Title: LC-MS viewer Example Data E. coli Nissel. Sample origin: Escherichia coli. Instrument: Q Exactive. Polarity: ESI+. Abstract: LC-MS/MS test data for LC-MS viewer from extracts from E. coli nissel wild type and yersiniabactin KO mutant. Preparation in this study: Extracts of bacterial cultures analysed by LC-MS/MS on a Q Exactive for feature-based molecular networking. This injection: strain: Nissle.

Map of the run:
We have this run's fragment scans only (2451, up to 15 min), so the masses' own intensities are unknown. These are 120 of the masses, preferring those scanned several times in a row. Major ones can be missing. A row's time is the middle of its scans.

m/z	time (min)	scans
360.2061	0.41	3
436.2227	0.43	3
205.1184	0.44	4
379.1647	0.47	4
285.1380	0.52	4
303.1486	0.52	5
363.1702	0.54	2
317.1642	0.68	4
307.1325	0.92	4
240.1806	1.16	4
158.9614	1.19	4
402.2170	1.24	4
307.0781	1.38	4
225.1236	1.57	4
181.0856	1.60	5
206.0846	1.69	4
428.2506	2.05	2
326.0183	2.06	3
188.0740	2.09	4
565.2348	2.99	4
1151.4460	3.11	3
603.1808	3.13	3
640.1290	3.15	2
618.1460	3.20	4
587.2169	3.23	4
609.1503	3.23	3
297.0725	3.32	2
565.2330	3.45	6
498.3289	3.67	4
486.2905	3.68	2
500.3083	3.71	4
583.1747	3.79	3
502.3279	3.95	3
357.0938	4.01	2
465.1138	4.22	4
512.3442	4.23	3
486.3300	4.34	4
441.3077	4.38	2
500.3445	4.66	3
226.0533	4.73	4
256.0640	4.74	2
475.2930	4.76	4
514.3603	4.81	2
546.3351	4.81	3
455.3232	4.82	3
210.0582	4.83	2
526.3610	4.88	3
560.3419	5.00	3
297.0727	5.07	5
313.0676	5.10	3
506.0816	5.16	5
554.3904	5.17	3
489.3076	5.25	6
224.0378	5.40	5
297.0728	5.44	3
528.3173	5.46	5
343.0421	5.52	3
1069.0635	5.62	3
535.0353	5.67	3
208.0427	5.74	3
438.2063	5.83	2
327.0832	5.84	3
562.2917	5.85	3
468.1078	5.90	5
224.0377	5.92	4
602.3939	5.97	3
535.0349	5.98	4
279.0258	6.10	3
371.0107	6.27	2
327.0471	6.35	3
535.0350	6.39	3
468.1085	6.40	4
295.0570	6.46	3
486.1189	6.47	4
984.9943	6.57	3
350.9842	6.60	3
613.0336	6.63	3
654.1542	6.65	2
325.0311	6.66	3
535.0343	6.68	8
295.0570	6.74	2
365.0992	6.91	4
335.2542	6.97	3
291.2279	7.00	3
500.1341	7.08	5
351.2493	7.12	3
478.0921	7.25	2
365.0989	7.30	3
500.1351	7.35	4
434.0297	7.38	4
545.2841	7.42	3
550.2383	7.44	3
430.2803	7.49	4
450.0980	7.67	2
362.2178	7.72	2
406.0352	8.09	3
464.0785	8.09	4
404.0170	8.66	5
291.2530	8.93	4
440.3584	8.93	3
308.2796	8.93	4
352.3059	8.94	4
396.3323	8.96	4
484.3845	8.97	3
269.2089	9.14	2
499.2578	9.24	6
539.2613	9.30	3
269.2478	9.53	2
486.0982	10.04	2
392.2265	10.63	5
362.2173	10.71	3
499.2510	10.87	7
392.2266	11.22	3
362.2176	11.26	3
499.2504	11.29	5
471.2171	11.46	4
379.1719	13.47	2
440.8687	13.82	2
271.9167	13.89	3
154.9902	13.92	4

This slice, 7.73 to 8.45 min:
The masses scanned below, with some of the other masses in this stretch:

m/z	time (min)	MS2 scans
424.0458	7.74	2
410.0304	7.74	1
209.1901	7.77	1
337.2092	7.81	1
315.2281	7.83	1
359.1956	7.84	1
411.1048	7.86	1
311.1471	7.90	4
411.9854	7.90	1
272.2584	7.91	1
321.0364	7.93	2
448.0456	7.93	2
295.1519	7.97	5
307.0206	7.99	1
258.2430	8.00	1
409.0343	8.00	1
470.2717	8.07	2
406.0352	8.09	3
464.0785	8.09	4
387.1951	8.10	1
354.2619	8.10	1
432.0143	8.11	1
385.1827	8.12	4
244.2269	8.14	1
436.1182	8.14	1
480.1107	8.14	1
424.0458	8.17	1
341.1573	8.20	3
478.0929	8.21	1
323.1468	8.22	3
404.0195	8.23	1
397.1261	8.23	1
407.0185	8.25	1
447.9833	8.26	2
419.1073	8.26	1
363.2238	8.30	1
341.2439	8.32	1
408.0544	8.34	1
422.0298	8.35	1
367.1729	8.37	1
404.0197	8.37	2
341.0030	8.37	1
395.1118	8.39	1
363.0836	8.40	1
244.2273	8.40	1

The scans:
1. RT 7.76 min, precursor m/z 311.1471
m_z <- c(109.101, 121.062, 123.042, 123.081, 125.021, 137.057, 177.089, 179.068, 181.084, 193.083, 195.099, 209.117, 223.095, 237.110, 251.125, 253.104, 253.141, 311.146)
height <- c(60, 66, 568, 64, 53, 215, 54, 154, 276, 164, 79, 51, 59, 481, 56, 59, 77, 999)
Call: Fragments: 237.110 C11H18NaO4+, 181.084 C8H14NaO3+, 137.057 C6H10NaO2+, 123.042 C5H8NaO2+. C14H24NaO6+; most likely C14H24O6 as [M+Na]+. No structure assigned.

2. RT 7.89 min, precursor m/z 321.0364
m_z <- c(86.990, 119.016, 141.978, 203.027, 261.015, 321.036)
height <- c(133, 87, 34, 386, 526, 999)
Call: Neutral losses: C2H4O2 to 261.015. Peaks explained: 261.015 C12H9N2OS2+, 203.027 C10H7N2OS+. Tentatively COC(=O)C1CSC(c2csc(-c3ccccc3O)n2)=N1 (C14H12N2O3S2, [M+H]+). Class: Carboxylic acids and derivatives.
Chance of each structure for C14H12N2O3S2 [M+H]+:
- 51% COC(=O)C1CSC(c2csc(-c3ccccc3O)n2)=N1
- 5% COC(=O)C1CSC(C=Cc2nc3ccc(O)cc3s2)=N1
- 44% none of these

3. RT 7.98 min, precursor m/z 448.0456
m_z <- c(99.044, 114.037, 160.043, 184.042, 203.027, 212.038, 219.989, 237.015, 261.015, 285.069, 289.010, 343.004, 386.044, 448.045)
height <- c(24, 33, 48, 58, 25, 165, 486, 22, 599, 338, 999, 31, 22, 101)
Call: C19H18N3O4S3+; most likely C19H17N3O4S3 as [M+H]+. No structure assigned.

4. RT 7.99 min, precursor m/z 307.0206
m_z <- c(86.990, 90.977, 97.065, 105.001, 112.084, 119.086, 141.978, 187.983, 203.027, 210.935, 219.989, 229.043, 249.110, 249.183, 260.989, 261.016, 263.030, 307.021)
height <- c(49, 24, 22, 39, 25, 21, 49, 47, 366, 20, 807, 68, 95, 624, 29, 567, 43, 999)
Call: Neutral losses: CH2O2 to 261.016. Assigned ions: 261.016 C12H9N2OS2+, 229.043 C12H9N2OS+, 219.989 C10H6NOS2+, 203.027 C10H7N2OS+, 141.978 C5H4NS2+, 86.990 C3H3OS+. Tentatively O=C(O)C1CSC(c2csc(-c3ccccc3O)n2)=N1 (C13H10N2O3S2, [M+H]+). Class: Carboxylic acids and derivatives.
Chance of each structure for C13H10N2O3S2 [M+H]+:
- 52% O=C(O)C1CSC(c2csc(-c3ccccc3O)n2)=N1
- 6% C=COc1ccc2nc(C3=NC(C(=O)O)CS3)sc2c1
- 3% O=C(O)C1CSC(C=Cc2nc3ccc(O)cc3s2)=N1
- 39% none of these

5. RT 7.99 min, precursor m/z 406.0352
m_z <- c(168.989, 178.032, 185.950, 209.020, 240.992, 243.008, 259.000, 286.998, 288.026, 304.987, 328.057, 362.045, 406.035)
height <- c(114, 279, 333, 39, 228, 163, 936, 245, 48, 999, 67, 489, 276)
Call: Neutral losses: CO2 to 362.045. C17H16N3O3S3+; most likely C17H15N3O3S3 as [M+H]+. No structure assigned.
Chance of each structure for C17H15N3O3S3 [M+H]+:
- 22% CC1(C(=O)O)CSC(c2csc(C3CSC(c4ccccc4O)=N3)n2)=N1 (in silico)
- 78% none of these

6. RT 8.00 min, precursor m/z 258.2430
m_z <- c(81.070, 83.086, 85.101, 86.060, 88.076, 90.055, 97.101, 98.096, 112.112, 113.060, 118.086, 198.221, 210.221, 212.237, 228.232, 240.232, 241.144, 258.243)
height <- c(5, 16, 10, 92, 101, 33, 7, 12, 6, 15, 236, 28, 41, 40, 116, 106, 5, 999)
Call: Assigned ions: 240.232 C15H30NO+, 228.232 C14H30NO+, 118.086 C5H12NO2+. Composition C15H32NO2+; not identified further.

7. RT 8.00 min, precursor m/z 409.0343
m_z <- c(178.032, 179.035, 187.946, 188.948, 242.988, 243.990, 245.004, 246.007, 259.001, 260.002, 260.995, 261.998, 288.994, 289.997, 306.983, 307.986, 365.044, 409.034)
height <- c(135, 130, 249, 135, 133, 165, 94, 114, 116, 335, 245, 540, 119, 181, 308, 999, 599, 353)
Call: Reads as iron adduct ion (FeC9H23NO11S+).

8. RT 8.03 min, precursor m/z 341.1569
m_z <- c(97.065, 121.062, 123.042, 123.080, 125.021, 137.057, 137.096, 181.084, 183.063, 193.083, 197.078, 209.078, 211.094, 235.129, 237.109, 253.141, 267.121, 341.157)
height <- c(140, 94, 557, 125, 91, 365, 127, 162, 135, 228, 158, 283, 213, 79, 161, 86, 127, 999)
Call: Assigned product ions: 209.078 C9H14NaO4+, 193.083 C9H14NaO3+, 137.057 C6H10NaO2+, 123.042 C5H8NaO2+. C15H26NaO7+; most likely C15H26O7 as [M+Na]+. No structure assigned.

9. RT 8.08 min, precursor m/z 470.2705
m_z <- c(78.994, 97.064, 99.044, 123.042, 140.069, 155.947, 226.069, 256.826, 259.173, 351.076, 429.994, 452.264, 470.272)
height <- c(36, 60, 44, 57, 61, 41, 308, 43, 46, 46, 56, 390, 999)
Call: Ion formula probably C22H41NNaO8+. Another ion of the same compound would help confirm this.

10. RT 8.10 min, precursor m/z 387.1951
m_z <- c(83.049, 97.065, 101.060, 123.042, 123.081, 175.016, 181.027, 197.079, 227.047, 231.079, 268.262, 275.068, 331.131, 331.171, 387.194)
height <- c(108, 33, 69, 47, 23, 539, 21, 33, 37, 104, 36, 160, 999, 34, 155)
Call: Low-mass fragments fit 101.060 C5H9O2+, 83.049 C5H7O+.

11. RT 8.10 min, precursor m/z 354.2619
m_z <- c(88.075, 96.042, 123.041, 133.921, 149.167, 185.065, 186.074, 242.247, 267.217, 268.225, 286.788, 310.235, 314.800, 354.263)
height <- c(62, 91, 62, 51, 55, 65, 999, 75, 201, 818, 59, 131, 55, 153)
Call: Low-mass fragments fit 88.075 C4H10NO+. Formula candidates: C18H37NNaO4+, score 0.09.

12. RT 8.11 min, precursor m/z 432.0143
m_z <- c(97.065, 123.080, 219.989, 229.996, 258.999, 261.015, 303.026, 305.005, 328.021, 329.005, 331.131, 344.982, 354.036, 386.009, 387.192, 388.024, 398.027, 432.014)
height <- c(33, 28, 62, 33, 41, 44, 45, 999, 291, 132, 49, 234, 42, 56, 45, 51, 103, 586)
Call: Neutral losses: H2S to 398.027. Formula candidates: C17H10N3O9S+, score 0.13.

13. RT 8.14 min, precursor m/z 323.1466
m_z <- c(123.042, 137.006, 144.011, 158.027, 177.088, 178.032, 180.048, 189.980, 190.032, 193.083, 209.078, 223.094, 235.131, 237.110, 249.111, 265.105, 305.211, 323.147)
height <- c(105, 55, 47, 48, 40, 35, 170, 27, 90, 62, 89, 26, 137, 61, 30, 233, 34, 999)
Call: Neutral losses: C6H10O4 to 177.088. Fragments: 265.105 C12H18NaO5+, 237.110 C11H18NaO4+, 235.131 C12H20NaO3+, 209.078 C9H14NaO4+, 193.083 C9H14NaO3+, 123.042 C5H8NaO2+. Ion formula probably C15H24NaO6+.

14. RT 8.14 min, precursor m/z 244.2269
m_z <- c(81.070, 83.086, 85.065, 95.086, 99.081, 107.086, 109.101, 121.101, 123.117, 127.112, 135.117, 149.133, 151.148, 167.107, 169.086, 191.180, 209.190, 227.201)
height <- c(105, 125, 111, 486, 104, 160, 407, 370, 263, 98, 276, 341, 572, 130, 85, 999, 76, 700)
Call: Peaks explained: 227.201 C14H27O2+, 191.180 C14H23+, 151.148 C11H19+. Composition C14H30NO2+; not identified further.

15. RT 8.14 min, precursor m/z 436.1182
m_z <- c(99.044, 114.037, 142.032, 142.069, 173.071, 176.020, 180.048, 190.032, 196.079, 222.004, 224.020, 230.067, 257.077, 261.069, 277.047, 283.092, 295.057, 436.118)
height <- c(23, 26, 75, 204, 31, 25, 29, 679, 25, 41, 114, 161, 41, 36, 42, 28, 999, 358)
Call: Fragments: 295.057 C13H15N2O2S2+, 230.067 C10H16NOS2+, 224.020 C10H10NOS2+, 190.032 C10H8NOS+, 142.069 C7H12NS+, 142.032 C6H8NOS+. C20H26N3O2S3+; most likely C20H25N3O2S3 as [M+H]+. No structure assigned.
Chance of each structure for C20H25N3O2S3 [M+H]+:
- 13% C=CC1(C)CSC(CC(O)C2CSC(C3CSC(c4ccccc4O)=N3)N2)=N1 (in silico)
- 5% C=C1CSC(C(C)(C)C(O)C2CSC(C3CSC(c4ccccc4O)=N3)N2)=N1 (in silico)
- 82% none of these

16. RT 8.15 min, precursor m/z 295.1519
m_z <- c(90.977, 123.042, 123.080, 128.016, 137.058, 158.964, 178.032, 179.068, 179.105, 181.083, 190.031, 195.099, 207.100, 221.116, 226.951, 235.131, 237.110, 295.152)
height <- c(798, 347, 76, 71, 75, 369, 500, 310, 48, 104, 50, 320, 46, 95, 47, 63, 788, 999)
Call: Fragment formulas: 237.110 C11H18NaO4+, 123.042 C5H8NaO2+. Ion formula probably C14H24NaO5+.

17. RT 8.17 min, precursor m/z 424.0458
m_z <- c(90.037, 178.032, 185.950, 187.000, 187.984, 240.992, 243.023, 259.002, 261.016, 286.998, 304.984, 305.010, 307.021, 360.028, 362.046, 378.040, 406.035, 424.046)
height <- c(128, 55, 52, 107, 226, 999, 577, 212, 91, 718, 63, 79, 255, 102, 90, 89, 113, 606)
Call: Neutral losses: H2O to 406.035, CH2O2 + H2O to 360.028. Ion formula probably C17H18N3O4S3+. Another ion of the same compound would help confirm this.

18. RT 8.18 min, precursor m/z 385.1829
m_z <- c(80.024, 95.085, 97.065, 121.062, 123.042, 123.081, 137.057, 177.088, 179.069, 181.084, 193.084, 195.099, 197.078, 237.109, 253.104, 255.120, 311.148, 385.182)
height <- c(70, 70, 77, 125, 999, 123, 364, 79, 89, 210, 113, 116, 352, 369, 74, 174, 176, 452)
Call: Ion formula probably C17H30NaO8+.

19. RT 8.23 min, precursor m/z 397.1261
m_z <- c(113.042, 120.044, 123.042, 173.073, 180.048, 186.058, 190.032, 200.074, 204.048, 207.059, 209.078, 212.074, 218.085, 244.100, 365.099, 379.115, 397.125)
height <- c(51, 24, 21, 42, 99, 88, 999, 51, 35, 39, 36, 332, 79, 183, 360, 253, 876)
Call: Assigned product ions: 379.115 C18H23N2O3S2+, 365.099 C17H21N2O3S2+, 212.074 C10H14NO2S+, 190.032 C10H8NOS+. C18H25N2O4S2+; most likely C18H24N2O4S2 as [M+H]+. No structure assigned.
Chance of each structure for C18H24N2O4S2 [M+H]+:
- 6% COC(=O)C(C)(C)C(O)C1CSC(C2CSC(c3ccccc3O)=N2)N1 (in silico)
- 5% COC(=O)C(C)CC(O)C1CSC(C2CSC(c3ccccc3O)=N2)N1 (in silico)
- 3% COC(=O)CCCC(O)C1CSC(C2CSC(c3ccccc3O)=N2)N1 (in silico)
- 86% none of these

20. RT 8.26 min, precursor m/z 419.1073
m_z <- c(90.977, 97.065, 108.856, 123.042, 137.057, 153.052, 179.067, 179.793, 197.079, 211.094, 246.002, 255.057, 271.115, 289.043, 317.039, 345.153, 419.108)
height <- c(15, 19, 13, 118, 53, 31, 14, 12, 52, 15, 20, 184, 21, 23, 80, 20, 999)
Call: Elutes with scan 19, and the two masses fit one molecule, C18H24N2O4S2, as [M+H]+ there and [M+Na]+ here. So this ion is probably C18H24N2NaO4S2+.

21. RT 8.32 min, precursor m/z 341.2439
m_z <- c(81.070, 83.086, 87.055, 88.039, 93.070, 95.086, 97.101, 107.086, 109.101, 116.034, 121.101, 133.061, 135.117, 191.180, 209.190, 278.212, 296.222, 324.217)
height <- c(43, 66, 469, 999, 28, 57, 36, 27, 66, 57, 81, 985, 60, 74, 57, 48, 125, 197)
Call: Fragments: 133.061 C4H9N2O3+, 88.039 C3H6NO2+, 87.055 C3H7N2O+. C18H33N2O4+; most likely C18H32N2O4 as [M+H]+. No structure assigned.

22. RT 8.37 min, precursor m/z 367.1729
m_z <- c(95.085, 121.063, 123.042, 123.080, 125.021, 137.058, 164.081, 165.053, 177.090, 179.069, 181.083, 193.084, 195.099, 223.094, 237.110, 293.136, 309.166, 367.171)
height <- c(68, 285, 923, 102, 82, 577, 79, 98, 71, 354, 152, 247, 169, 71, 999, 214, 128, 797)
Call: Fragments: 237.110 C11H18NaO4+, 137.058 C6H10NaO2+, 123.042 C5H8NaO2+. C17H28NaO7+; most likely C17H28O7 as [M+Na]+. No structure assigned.

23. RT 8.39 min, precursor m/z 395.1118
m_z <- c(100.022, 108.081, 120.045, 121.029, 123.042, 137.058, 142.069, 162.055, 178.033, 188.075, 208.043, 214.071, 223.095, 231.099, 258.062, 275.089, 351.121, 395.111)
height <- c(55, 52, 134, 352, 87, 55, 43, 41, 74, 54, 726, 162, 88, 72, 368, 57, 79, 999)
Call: Assigned ions: 258.062 C11H16NO2S2+, 208.043 C10H10NO2S+. C18H23N2O4S2+; most likely C18H22N2O4S2 as [M+H]+. No structure assigned. Class: Carboxylic acids and derivatives.
Chance of each structure for C18H22N2O4S2 [M+H]+:
- 6% CC1(C(=O)O)CSC(C(C)(C)C(O)C2CSC(c3ccccc3O)=N2)=N1 (in silico)
- 4% CC1(C(=O)O)CSC(C(C)(C)C(S)C2COC(c3ccccc3O)=N2)=N1 (in silico)
- 90% none of these

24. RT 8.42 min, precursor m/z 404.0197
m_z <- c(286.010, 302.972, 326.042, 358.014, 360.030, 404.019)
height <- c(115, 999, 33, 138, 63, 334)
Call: Neutral losses: CH2O2 to 358.014. Assigned ions: 360.030 C16H14N3OS3+, 358.014 C16H12N3OS3+, 302.972 C13H7N2OS3+, 286.010 C13H8N3OS2+. C17H14N3O3S3+; most likely C17H13N3O3S3 as [M+H]+. No structure assigned.
Chance of each structure for C17H13N3O3S3 [M+H]+:
- 15% CC1(C(=O)O)CSC(c2csc(-c3csc(-c4ccccc4O)n3)n2)=N1 (in silico)
- 85% none of these

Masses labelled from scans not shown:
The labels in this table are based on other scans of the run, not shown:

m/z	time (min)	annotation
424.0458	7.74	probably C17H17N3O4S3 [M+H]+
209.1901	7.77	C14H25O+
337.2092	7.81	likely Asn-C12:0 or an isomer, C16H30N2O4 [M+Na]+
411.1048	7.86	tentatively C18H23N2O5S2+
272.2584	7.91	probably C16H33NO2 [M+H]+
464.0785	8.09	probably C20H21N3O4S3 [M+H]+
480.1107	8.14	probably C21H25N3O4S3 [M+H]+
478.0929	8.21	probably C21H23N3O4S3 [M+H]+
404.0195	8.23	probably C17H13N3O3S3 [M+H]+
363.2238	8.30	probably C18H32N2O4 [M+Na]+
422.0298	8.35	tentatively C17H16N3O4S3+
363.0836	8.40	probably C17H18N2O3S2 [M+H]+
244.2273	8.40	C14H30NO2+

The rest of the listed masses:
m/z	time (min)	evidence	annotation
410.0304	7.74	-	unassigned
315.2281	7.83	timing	probably [M+H]+ of the molecule that gives 337.2092 (likely Asn-C12:0 or an isomer)
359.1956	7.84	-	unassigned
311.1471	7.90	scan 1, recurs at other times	probably C14H24O6 [M+Na]+ (perhaps background, or a peak's tail)
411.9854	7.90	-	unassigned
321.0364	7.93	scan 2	tentatively COC(=O)C1CSC(c2csc(-c3ccccc3O)n2)=N1, C14H12N2O3S2 [M+H]+
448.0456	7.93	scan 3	probably C19H17N3O4S3 [M+H]+
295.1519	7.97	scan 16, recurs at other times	tentatively C14H24NaO5+ (perhaps background, or a peak's tail)
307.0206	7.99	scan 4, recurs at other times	tentatively O=C(O)C1CSC(c2csc(-c3ccccc3O)n2)=N1, C13H10N2O3S2 [M+H]+ (perhaps background, or a peak's tail)
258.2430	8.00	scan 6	C15H32NO2+
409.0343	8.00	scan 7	probably an iron adduct ion
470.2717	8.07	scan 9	tentatively C22H41NNaO8+
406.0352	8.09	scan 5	probably C17H15N3O3S3 [M+H]+
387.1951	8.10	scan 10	unassigned
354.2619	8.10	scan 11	unassigned
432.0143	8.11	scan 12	unassigned
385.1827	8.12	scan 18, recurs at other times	tentatively C17H30NaO8+ (perhaps background, or a peak's tail)
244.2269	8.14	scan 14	C14H30NO2+
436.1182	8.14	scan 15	probably C20H25N3O2S3 [M+H]+
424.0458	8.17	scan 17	tentatively C17H18N3O4S3+
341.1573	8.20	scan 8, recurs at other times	probably C15H26O7 [M+Na]+ (perhaps background, or a peak's tail)
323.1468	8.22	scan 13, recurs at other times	tentatively C15H24NaO6+ (perhaps background, or a peak's tail)
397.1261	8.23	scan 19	probably C18H24N2O4S2 [M+H]+
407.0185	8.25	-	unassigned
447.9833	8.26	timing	probably [M+2Na-H]+ of the molecule that gives 404.0195 (C17H13N3O3S3)
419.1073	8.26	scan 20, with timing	probably [M+Na]+ of the molecule that gives 397.1261 (C18H24N2O4S2)
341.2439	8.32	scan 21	probably C18H32N2O4 [M+H]+
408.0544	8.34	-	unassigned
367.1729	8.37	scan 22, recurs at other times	probably C17H28O7 [M+Na]+ (perhaps background, or a peak's tail)
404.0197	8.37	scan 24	probably C17H13N3O3S3 [M+H]+
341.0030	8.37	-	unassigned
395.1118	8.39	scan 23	probably C18H22N2O4S2 [M+H]+

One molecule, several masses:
- At 7.81 min, 2 masses probably come from one molecule, likely Asn-C12:0 or an isomer (C16H30N2O4): 337.2092 [M+Na]+ and 315.2281 [M+H]+.
- At 8.23 min, 2 masses probably come from one molecule, C17H13N3O3S3: 404.0195 [M+H]+ and 447.9833 [M+2Na-H]+.
- At 8.23 min, 2 masses probably come from one molecule, C18H24N2O4S2: 397.1261 [M+H]+ and 419.1073 [M+Na]+.